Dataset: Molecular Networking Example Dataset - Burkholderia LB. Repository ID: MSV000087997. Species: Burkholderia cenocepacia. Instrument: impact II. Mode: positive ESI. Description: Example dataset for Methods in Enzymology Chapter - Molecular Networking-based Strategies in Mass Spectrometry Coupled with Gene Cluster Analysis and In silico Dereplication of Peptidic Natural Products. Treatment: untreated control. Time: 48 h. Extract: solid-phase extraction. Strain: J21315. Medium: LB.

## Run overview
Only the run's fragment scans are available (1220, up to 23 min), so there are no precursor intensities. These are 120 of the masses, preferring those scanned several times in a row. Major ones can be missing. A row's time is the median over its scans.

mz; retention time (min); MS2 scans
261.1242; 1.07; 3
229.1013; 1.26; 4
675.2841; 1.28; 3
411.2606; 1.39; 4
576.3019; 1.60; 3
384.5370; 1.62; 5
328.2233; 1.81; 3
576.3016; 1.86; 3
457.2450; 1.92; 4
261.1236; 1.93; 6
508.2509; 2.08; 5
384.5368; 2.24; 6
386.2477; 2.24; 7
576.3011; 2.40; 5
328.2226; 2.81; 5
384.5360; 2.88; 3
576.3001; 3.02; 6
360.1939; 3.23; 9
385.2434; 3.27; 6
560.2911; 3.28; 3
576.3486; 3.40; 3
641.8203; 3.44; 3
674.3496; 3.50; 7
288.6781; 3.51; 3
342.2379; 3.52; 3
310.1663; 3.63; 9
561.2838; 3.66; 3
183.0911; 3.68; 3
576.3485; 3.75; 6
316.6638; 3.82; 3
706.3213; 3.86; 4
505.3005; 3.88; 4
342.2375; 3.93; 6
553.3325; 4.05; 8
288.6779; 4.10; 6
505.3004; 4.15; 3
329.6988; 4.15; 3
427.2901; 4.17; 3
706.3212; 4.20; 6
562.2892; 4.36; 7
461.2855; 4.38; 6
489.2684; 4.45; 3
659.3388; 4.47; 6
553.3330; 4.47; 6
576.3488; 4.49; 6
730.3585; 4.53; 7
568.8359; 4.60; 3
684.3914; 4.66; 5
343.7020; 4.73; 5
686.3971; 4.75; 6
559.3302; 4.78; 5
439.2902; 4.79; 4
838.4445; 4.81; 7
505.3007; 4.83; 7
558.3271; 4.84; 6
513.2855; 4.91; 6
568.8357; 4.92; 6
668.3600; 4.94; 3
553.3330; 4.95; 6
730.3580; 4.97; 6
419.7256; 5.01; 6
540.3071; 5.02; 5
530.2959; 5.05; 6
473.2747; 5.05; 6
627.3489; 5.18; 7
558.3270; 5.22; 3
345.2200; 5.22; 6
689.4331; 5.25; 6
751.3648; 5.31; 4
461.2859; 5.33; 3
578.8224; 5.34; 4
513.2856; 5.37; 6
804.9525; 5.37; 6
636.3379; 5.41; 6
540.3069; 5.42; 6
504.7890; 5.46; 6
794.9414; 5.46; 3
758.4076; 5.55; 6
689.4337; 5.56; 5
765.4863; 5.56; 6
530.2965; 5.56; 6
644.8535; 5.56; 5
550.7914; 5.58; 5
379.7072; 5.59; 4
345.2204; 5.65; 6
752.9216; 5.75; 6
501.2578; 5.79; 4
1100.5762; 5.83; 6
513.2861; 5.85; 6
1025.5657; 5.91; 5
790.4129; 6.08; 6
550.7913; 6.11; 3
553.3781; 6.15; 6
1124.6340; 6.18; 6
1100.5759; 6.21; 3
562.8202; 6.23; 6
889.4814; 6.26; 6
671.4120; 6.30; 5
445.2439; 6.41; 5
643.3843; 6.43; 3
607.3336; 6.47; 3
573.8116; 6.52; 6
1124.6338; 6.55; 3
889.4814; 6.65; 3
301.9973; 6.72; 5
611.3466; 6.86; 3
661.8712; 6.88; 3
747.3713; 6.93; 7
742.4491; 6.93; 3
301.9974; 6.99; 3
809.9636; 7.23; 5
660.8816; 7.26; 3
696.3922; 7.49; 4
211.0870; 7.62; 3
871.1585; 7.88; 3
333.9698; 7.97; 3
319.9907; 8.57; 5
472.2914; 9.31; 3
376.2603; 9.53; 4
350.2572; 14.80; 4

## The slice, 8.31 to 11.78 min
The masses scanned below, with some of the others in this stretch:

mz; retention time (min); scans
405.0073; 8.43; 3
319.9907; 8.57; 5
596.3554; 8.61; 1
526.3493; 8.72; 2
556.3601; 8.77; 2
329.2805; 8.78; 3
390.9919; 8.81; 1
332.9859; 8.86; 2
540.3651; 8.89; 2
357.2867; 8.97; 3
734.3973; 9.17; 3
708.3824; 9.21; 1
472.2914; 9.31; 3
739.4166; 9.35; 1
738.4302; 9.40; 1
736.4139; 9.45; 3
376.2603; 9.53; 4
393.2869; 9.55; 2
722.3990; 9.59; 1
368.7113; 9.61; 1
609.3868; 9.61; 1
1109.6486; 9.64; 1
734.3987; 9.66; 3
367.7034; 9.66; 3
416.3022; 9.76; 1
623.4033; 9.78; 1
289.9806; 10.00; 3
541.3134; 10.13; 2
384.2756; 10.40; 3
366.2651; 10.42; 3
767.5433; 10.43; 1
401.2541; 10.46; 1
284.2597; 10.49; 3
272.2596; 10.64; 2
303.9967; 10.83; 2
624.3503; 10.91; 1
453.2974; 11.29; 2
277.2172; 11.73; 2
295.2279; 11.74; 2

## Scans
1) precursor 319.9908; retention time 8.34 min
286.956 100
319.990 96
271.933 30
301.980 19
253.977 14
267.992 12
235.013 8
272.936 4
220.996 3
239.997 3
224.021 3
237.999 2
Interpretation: Reads as inorganic or metal-containing ion.

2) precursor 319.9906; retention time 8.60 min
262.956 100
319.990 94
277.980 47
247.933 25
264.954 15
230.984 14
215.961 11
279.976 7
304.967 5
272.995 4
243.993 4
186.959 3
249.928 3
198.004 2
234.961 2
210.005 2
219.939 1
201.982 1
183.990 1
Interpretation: Reads as inorganic or metal-containing ion.

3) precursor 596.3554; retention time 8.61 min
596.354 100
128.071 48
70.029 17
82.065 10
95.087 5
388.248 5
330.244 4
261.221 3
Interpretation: By mass alone: 95.087 C7H11+, 70.029 C3H4NO+. Candidate ion formulas, none certain: C35H50NO7+ 0.16. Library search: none.

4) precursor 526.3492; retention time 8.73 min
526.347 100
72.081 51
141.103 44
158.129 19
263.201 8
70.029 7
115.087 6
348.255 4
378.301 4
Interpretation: By mass alone: 115.087 C5H11N2O+, 72.081 C4H10N+, 70.029 C3H4NO+. Formula: undetermined. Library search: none.

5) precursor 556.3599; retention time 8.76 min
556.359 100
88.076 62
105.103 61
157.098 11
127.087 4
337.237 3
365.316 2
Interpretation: By mass alone: 105.103 C4H13N2O+, 88.076 C4H10NO+. Formula: undetermined. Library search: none.

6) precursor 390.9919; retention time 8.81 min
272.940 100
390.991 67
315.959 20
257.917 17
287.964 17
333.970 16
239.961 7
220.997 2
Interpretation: Reads as inorganic or metal-containing ion.

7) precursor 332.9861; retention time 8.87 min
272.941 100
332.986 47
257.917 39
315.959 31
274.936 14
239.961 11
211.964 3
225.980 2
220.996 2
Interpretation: Reads as inorganic or metal-containing ion.

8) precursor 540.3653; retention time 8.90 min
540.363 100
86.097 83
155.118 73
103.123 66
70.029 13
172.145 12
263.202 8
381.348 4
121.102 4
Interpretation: By mass alone: 103.123 C5H15N2+, 86.097 C5H12N+, 70.029 C3H4NO+. Possible markers: 86.097 (leucine or isoleucine immonium). Formula: undetermined. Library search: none.

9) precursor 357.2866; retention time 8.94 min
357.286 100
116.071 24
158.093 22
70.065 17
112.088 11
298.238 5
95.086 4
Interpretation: C18H37N4O3+; most likely C18H36N4O3 as [M+H]+. No structure assigned.
Peak assignments: 70.065: C4H8N+; 95.086: C7H11+; 112.088: C5H10N3+; 116.071: C5H10NO2+; 158.093: C6H12N3O2+; 298.238: C17H32NO3+ (loss of CH5N3); 357.286: precursor

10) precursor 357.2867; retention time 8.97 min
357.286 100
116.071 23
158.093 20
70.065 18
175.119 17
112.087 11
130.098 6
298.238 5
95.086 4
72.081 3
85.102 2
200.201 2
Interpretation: Tentative: Arg-C12:0 (C18H36N4O3, [M+H]+), CCCCCCCCCCCC(=O)NC(CCCN=C(N)N)C(=O)O, or a close isomer. Branching and double-bond position are not determined by this spectrum.
Peak assignments: 70.065: C4H8N+; 72.081: C4H10N+; 85.102: C6H13+; 95.086: C7H11+; 112.087: C5H10N3+; 116.071: C5H10NO2+; 130.098: C5H12N3O+; 158.093: C6H12N3O2+; 175.119: C6H15N4O2+; 200.201: C12H26NO+; 298.238: C17H32NO3+ (loss of CH5N3); 357.286: precursor

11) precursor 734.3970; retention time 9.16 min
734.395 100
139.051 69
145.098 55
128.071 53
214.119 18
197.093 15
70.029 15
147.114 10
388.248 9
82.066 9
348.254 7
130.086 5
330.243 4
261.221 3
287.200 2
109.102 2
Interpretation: By mass alone: 82.066 C5H8N+, 70.029 C3H4NO+. Formula: undetermined. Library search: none.

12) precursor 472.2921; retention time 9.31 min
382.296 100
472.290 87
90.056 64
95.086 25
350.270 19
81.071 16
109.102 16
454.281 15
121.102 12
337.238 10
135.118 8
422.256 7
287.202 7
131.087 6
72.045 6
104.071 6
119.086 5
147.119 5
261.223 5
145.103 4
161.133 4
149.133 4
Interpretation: C24H42NO8+; most likely C24H41NO8 as [M+H]+. No structure assigned. Likely class: Carboxylic acids and derivatives.
Peak assignments: 72.045: C3H6NO+; 81.071: C6H9+; 90.056: C3H8NO2+; 95.086: C7H11+; 104.071: C4H10NO2+; 109.102: C8H13+; 119.086: C9H11+; 121.102: C9H13+; 131.087: C10H11+; 135.118: C10H15+; 145.103: C11H13+; 261.223: C18H29O+; 337.238: C20H33O4+; 350.270: C21H36NO3+; 382.296: C22H40NO4+ (loss of C2H2O4); 422.256: C23H36NO6+; 454.281: C24H40NO7+ (loss of H2O); 472.290: precursor

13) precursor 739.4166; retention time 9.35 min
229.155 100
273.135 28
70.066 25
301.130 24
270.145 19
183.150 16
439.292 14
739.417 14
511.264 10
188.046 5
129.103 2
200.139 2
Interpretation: C37H55N8O8+; most likely C37H54N8O8 as [M+H]+. No structure assigned. This scan alone may not settle the call.
Peak assignments: 70.066: C4H8N+; 183.150: C10H19N2O+; 188.046: C9H6N3O2+; 229.155: C11H21N2O3+; 739.417: precursor

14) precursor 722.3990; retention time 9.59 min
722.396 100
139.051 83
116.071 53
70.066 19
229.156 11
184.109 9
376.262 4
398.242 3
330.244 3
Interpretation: By mass alone: 116.071 C5H10NO2+, 70.066 C4H8N+. Possible markers: 70.066 (proline immonium). Formula: undetermined. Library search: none.

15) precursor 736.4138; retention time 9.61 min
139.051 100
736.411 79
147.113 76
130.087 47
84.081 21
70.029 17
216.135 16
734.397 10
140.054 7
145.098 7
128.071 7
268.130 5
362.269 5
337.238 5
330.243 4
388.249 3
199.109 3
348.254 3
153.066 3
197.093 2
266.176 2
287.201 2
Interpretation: By mass alone: 84.081 C5H10N+, 70.029 C3H4NO+. Possible markers: 84.081 (lysine or pipecolate immonium). Formula: undetermined. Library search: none.

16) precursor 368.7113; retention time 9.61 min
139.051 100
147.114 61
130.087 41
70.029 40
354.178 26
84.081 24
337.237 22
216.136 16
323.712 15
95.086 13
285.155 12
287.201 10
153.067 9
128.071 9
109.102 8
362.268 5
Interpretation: By mass alone: 130.087 C6H12NO2+, 109.102 C8H13+, 95.086 C7H11+, 84.081 C5H10N+, 70.029 C3H4NO+. Possible markers: 84.081 (lysine or pipecolate immonium). Formula: undetermined. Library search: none.

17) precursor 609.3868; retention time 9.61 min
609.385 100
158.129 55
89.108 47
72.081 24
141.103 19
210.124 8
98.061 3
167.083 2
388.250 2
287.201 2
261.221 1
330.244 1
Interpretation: By mass alone: 89.108 C4H13N2+, 72.081 C4H10N+. Formula: undetermined. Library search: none.

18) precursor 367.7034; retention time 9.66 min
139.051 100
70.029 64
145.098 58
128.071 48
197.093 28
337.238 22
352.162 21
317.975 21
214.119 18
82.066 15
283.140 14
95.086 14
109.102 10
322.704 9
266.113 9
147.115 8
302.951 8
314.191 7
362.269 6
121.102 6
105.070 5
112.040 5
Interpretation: By mass alone: 121.102 C9H13+, 109.102 C8H13+, 105.070 C8H9+, 95.086 C7H11+, 82.066 C5H8N+, 70.029 C3H4NO+. Formula: undetermined. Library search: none.

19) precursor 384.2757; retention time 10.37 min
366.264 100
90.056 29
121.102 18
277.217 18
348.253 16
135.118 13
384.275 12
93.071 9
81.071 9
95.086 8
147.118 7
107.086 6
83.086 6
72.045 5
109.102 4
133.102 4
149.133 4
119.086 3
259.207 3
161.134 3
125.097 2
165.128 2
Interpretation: Composition C21H38NO5+; not identified further.
Peak assignments: 72.045: C3H6NO+; 81.071: C6H9+; 83.086: C6H11+; 90.056: C3H8NO2+; 93.071: C7H9+; 95.086: C7H11+; 107.086: C8H11+; 121.102: C9H13+; 135.118: C10H15+; 147.118: C11H15+; 277.217: C18H29O2+; 348.253: C21H34NO3+ (loss of 2 H2O); 366.264: C21H36NO4+ (loss of H2O); 384.275: precursor

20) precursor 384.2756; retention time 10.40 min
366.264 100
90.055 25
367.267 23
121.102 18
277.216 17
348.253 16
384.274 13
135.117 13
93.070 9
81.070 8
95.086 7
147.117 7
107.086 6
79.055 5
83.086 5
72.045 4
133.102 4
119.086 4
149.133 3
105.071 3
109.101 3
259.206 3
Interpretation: Composition C21H38NO5+; not identified further.
Peak assignments: 72.045: C3H6NO+; 79.055: C6H7+; 81.070: C6H9+; 83.086: C6H11+; 90.055: C3H8NO2+; 93.070: C7H9+; 95.086: C7H11+; 107.086: C8H11+; 121.102: C9H13+; 135.117: C10H15+; 147.117: C11H15+; 277.216: C18H29O2+; 348.253: C21H34NO3+ (loss of 2 H2O); 366.264: C21H36NO4+ (loss of H2O); 384.274: precursor

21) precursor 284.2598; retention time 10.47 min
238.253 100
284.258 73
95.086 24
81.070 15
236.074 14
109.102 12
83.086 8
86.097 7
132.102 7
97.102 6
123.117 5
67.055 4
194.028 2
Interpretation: C17H34NO2+; most likely C17H33NO2 as [M+H]+. No structure assigned.
Structure candidates for C17H33NO2 [M+H]+, most likely first: CCCCCCCCCCCC1CCCC(C(=O)O)N1 (in silico) 9%; CCCCCCC=CCCCCCCCC(N)C(=O)O (in silico) 8%; 5-dodecylpyrrolidine-2-carboxylic acid, CCCCCCCCCCCCC1CCC(C(=O)O)N1 8%; not listed 75%
Peak assignments: 67.055: C5H7+; 81.070: C6H9+; 83.086: C6H11+; 86.097: C5H12N+; 95.086: C7H11+; 97.102: C7H13+; 109.102: C8H13+; 123.117: C9H15+; 132.102: C6H14NO2+; 238.253: C16H32N+ (loss of CH2O2); 284.258: precursor

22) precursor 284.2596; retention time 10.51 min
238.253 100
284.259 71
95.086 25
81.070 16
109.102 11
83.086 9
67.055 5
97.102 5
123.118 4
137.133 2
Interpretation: C17H34NO2+; most likely C17H33NO2 as [M+H]+. No structure assigned.
Structure candidates for C17H33NO2 [M+H]+, most likely first: CCCCCCCCCCCC1CCCC(C(=O)O)N1 (in silico) 9%; CCCCCCC=CCCCCCCCC(N)C(=O)O (in silico) 8%; 5-dodecylpyrrolidine-2-carboxylic acid, CCCCCCCCCCCCC1CCC(C(=O)O)N1 8%; not listed 75%
Peak assignments: 67.055: C5H7+; 81.070: C6H9+; 83.086: C6H11+; 95.086: C7H11+; 97.102: C7H13+; 109.102: C8H13+; 238.253: C16H32N+ (loss of CH2O2); 284.259: precursor

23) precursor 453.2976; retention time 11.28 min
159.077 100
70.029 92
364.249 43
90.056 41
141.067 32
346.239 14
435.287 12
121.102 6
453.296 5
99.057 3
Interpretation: Composition C24H41N2O6+; not identified further.
Peak assignments: 70.029: C3H4NO+; 90.056: C3H8NO2+; 121.102: C9H13+; 141.067: C6H9N2O2+; 159.077: C6H11N2O3+; 346.239: C21H32NO3+; 364.249: C21H34NO4+ (loss of C3H7NO2); 435.287: C24H39N2O5+ (loss of H2O); 453.296: precursor

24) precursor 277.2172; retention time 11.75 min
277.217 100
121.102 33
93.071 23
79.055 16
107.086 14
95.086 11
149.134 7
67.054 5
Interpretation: Composition C18H29O2+; not identified further.
Peak assignments: 67.054: C5H7+; 79.055: C6H7+; 93.071: C7H9+; 95.086: C7H11+; 107.086: C8H11+; 121.102: C9H13+; 149.134: C11H17+; 277.217: precursor

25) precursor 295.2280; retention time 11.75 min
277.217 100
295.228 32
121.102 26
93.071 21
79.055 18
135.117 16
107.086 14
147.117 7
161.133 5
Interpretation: C18H31O3+; most likely C18H30O3 as [M+H]+. No structure assigned.
Peak assignments: 79.055: C6H7+; 93.071: C7H9+; 107.086: C8H11+; 121.102: C9H13+; 135.117: C10H15+; 147.117: C11H15+; 161.133: C12H17+; 277.217: C18H29O2+ (loss of H2O); 295.228: precursor

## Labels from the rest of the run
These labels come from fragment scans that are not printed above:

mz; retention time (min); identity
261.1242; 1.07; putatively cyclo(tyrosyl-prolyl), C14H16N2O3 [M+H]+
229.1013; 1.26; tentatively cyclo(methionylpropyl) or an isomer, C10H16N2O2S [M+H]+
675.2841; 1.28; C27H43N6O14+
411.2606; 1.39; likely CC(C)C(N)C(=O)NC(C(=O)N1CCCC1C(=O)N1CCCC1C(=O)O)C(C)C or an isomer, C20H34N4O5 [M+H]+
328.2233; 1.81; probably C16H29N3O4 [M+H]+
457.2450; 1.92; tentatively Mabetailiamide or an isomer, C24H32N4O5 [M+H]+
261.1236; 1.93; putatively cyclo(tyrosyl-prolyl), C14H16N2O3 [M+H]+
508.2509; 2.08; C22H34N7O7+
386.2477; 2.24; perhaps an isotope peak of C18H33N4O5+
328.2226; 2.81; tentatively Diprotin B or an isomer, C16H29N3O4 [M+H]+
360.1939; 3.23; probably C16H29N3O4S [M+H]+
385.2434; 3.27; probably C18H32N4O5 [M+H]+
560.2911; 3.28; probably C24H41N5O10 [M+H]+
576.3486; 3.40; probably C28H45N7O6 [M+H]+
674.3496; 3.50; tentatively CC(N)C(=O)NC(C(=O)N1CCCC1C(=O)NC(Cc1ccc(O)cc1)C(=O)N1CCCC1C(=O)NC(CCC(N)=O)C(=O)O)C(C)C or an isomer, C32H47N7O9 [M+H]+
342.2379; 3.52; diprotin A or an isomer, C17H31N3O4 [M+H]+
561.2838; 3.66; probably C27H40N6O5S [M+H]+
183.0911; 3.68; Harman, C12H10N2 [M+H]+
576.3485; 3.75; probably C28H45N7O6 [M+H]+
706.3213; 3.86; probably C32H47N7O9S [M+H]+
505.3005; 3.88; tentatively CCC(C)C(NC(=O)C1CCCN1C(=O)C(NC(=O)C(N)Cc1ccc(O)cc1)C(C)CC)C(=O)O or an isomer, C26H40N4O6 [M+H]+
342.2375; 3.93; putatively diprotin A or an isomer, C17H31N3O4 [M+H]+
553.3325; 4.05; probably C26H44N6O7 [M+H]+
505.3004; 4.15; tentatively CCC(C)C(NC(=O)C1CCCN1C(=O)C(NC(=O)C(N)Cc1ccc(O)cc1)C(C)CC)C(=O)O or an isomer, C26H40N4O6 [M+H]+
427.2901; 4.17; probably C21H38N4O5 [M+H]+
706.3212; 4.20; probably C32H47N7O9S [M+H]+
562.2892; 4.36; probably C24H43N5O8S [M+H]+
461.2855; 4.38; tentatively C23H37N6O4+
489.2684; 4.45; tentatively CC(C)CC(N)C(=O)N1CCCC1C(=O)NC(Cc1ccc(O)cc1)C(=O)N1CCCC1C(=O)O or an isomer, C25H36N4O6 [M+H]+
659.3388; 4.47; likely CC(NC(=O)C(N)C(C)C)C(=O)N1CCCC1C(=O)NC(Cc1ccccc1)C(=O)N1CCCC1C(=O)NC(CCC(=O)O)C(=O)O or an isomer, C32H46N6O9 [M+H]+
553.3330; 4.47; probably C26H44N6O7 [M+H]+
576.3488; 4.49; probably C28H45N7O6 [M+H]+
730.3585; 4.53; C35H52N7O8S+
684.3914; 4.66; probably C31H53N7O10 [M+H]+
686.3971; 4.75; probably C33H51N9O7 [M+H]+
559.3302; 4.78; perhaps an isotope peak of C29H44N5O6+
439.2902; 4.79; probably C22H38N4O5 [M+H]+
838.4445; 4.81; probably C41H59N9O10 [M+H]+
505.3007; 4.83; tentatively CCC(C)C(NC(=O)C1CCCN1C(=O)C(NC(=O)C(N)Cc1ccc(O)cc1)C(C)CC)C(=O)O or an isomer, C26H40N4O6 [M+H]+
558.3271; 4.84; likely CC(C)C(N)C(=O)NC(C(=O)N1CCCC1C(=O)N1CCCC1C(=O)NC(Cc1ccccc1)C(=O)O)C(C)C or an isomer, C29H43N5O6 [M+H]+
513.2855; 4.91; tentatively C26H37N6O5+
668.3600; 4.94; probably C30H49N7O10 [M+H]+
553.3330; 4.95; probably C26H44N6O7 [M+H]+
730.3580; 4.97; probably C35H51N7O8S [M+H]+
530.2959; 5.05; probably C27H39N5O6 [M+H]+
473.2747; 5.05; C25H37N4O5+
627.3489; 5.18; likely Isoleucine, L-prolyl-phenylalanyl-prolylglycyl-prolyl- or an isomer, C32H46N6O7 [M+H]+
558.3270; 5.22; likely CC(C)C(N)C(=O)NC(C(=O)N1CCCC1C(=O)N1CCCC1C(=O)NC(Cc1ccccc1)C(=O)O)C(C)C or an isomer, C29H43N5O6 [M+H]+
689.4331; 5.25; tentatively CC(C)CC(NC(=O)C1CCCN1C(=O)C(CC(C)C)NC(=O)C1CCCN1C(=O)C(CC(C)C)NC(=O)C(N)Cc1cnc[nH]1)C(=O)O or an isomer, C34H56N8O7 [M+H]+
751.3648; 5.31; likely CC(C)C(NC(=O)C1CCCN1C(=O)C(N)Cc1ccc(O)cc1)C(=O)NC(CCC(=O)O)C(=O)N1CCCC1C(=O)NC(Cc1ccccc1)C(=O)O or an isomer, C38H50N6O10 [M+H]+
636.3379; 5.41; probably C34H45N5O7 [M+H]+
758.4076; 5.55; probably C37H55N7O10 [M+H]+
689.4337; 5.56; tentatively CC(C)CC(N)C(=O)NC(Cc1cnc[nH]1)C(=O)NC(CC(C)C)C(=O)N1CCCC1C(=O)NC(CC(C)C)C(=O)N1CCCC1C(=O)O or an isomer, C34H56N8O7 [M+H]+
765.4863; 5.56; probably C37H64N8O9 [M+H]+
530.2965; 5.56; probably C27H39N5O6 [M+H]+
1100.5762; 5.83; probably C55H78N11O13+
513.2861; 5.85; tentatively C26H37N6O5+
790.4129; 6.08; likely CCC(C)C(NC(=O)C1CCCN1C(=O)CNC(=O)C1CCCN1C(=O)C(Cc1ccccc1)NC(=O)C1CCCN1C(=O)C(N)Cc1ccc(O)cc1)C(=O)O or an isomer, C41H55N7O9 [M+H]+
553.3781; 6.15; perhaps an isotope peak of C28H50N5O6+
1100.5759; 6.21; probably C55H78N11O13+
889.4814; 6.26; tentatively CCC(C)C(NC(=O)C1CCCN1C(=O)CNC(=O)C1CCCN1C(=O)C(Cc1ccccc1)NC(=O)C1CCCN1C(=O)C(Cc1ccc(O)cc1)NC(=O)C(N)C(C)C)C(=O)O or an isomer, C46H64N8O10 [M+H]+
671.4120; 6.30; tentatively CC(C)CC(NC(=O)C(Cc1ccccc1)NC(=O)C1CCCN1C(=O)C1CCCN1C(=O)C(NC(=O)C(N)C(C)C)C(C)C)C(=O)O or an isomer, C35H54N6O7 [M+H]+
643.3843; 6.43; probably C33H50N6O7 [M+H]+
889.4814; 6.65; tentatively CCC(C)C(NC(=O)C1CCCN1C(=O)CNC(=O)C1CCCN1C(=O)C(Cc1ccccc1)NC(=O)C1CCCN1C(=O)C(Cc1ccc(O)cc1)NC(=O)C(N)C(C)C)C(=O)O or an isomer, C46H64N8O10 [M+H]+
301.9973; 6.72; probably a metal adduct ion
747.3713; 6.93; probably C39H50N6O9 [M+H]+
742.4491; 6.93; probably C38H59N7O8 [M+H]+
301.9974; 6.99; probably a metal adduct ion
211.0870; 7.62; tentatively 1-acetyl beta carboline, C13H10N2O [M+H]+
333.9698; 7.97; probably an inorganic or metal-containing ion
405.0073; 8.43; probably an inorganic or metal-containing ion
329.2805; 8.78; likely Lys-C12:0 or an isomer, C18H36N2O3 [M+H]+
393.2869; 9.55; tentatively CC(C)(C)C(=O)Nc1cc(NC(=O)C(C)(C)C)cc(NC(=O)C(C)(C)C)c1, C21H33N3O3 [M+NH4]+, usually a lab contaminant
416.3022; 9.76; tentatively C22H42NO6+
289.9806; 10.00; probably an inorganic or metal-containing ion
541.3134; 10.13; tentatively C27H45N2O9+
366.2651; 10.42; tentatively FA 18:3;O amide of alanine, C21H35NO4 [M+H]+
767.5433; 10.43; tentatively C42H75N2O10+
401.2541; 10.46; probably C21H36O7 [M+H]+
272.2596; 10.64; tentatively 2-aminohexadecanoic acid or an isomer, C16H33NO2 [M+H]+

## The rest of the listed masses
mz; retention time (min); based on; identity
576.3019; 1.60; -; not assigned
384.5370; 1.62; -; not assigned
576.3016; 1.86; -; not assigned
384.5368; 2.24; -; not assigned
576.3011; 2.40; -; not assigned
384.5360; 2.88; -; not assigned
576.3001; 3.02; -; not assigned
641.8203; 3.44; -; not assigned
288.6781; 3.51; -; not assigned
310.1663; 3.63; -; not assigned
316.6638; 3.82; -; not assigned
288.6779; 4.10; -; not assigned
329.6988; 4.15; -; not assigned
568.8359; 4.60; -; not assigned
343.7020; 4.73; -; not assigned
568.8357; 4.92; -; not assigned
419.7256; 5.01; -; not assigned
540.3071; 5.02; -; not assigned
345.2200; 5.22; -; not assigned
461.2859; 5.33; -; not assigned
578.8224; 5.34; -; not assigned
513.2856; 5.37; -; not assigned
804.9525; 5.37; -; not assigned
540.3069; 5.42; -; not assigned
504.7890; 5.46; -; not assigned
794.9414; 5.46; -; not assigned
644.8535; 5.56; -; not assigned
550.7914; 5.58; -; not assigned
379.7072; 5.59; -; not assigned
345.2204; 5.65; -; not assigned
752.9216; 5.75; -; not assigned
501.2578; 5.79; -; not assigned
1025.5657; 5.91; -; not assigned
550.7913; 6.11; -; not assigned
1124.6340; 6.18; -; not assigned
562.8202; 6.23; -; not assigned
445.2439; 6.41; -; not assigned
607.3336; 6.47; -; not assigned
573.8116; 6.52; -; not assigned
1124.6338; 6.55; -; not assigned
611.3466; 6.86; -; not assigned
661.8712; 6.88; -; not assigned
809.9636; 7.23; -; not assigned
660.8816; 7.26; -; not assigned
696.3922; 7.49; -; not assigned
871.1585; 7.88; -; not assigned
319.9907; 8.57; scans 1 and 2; probably an inorganic or metal-containing ion
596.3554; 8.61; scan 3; not assigned
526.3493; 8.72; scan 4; not assigned
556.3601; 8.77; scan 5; not assigned
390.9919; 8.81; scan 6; probably an inorganic or metal-containing ion
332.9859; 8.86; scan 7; probably an inorganic or metal-containing ion
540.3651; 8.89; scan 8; not assigned
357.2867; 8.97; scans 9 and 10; tentatively Arg-C12:0 or an isomer, C18H36N4O3 [M+H]+
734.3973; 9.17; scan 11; not assigned
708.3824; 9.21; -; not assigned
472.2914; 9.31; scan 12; probably C24H41NO8 [M+H]+
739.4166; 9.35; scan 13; probably C37H54N8O8 [M+H]+
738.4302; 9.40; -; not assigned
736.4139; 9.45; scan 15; not assigned
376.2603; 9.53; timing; probably [M+H]+ of the molecule that gives 393.2869 (C21H33N3O3), usually a lab contaminant
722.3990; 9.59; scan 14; not assigned
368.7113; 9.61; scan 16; not assigned
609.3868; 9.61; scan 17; not assigned
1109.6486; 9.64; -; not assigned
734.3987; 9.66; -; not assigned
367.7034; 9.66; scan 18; not assigned
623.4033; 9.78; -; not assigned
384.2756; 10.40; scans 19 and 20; C21H38NO5+
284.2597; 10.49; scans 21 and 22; probably C17H33NO2 [M+H]+
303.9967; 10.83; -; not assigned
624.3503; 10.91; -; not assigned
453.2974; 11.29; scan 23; C24H41N2O6+
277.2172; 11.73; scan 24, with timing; probably [M+H-H2O]+ of the molecule that gives 295.2279 (C18H30O3)
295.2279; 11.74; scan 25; probably C18H30O3 [M+H]+
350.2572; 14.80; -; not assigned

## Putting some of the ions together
- At 9.55 min, 2 masses probably come from one molecule, tentatively CC(C)(C)C(=O)Nc1cc(NC(=O)C(C)(C)C)cc(NC(=O)C(C)(C)C)c1 (C21H33N3O3), usually a lab contaminant: 393.2869 [M+NH4]+ and 376.2603 [M+H]+.
- At 11.74 min, 2 masses probably come from one molecule, C18H30O3: 295.2279 [M+H]+ and 277.2172 [M+H-H2O]+.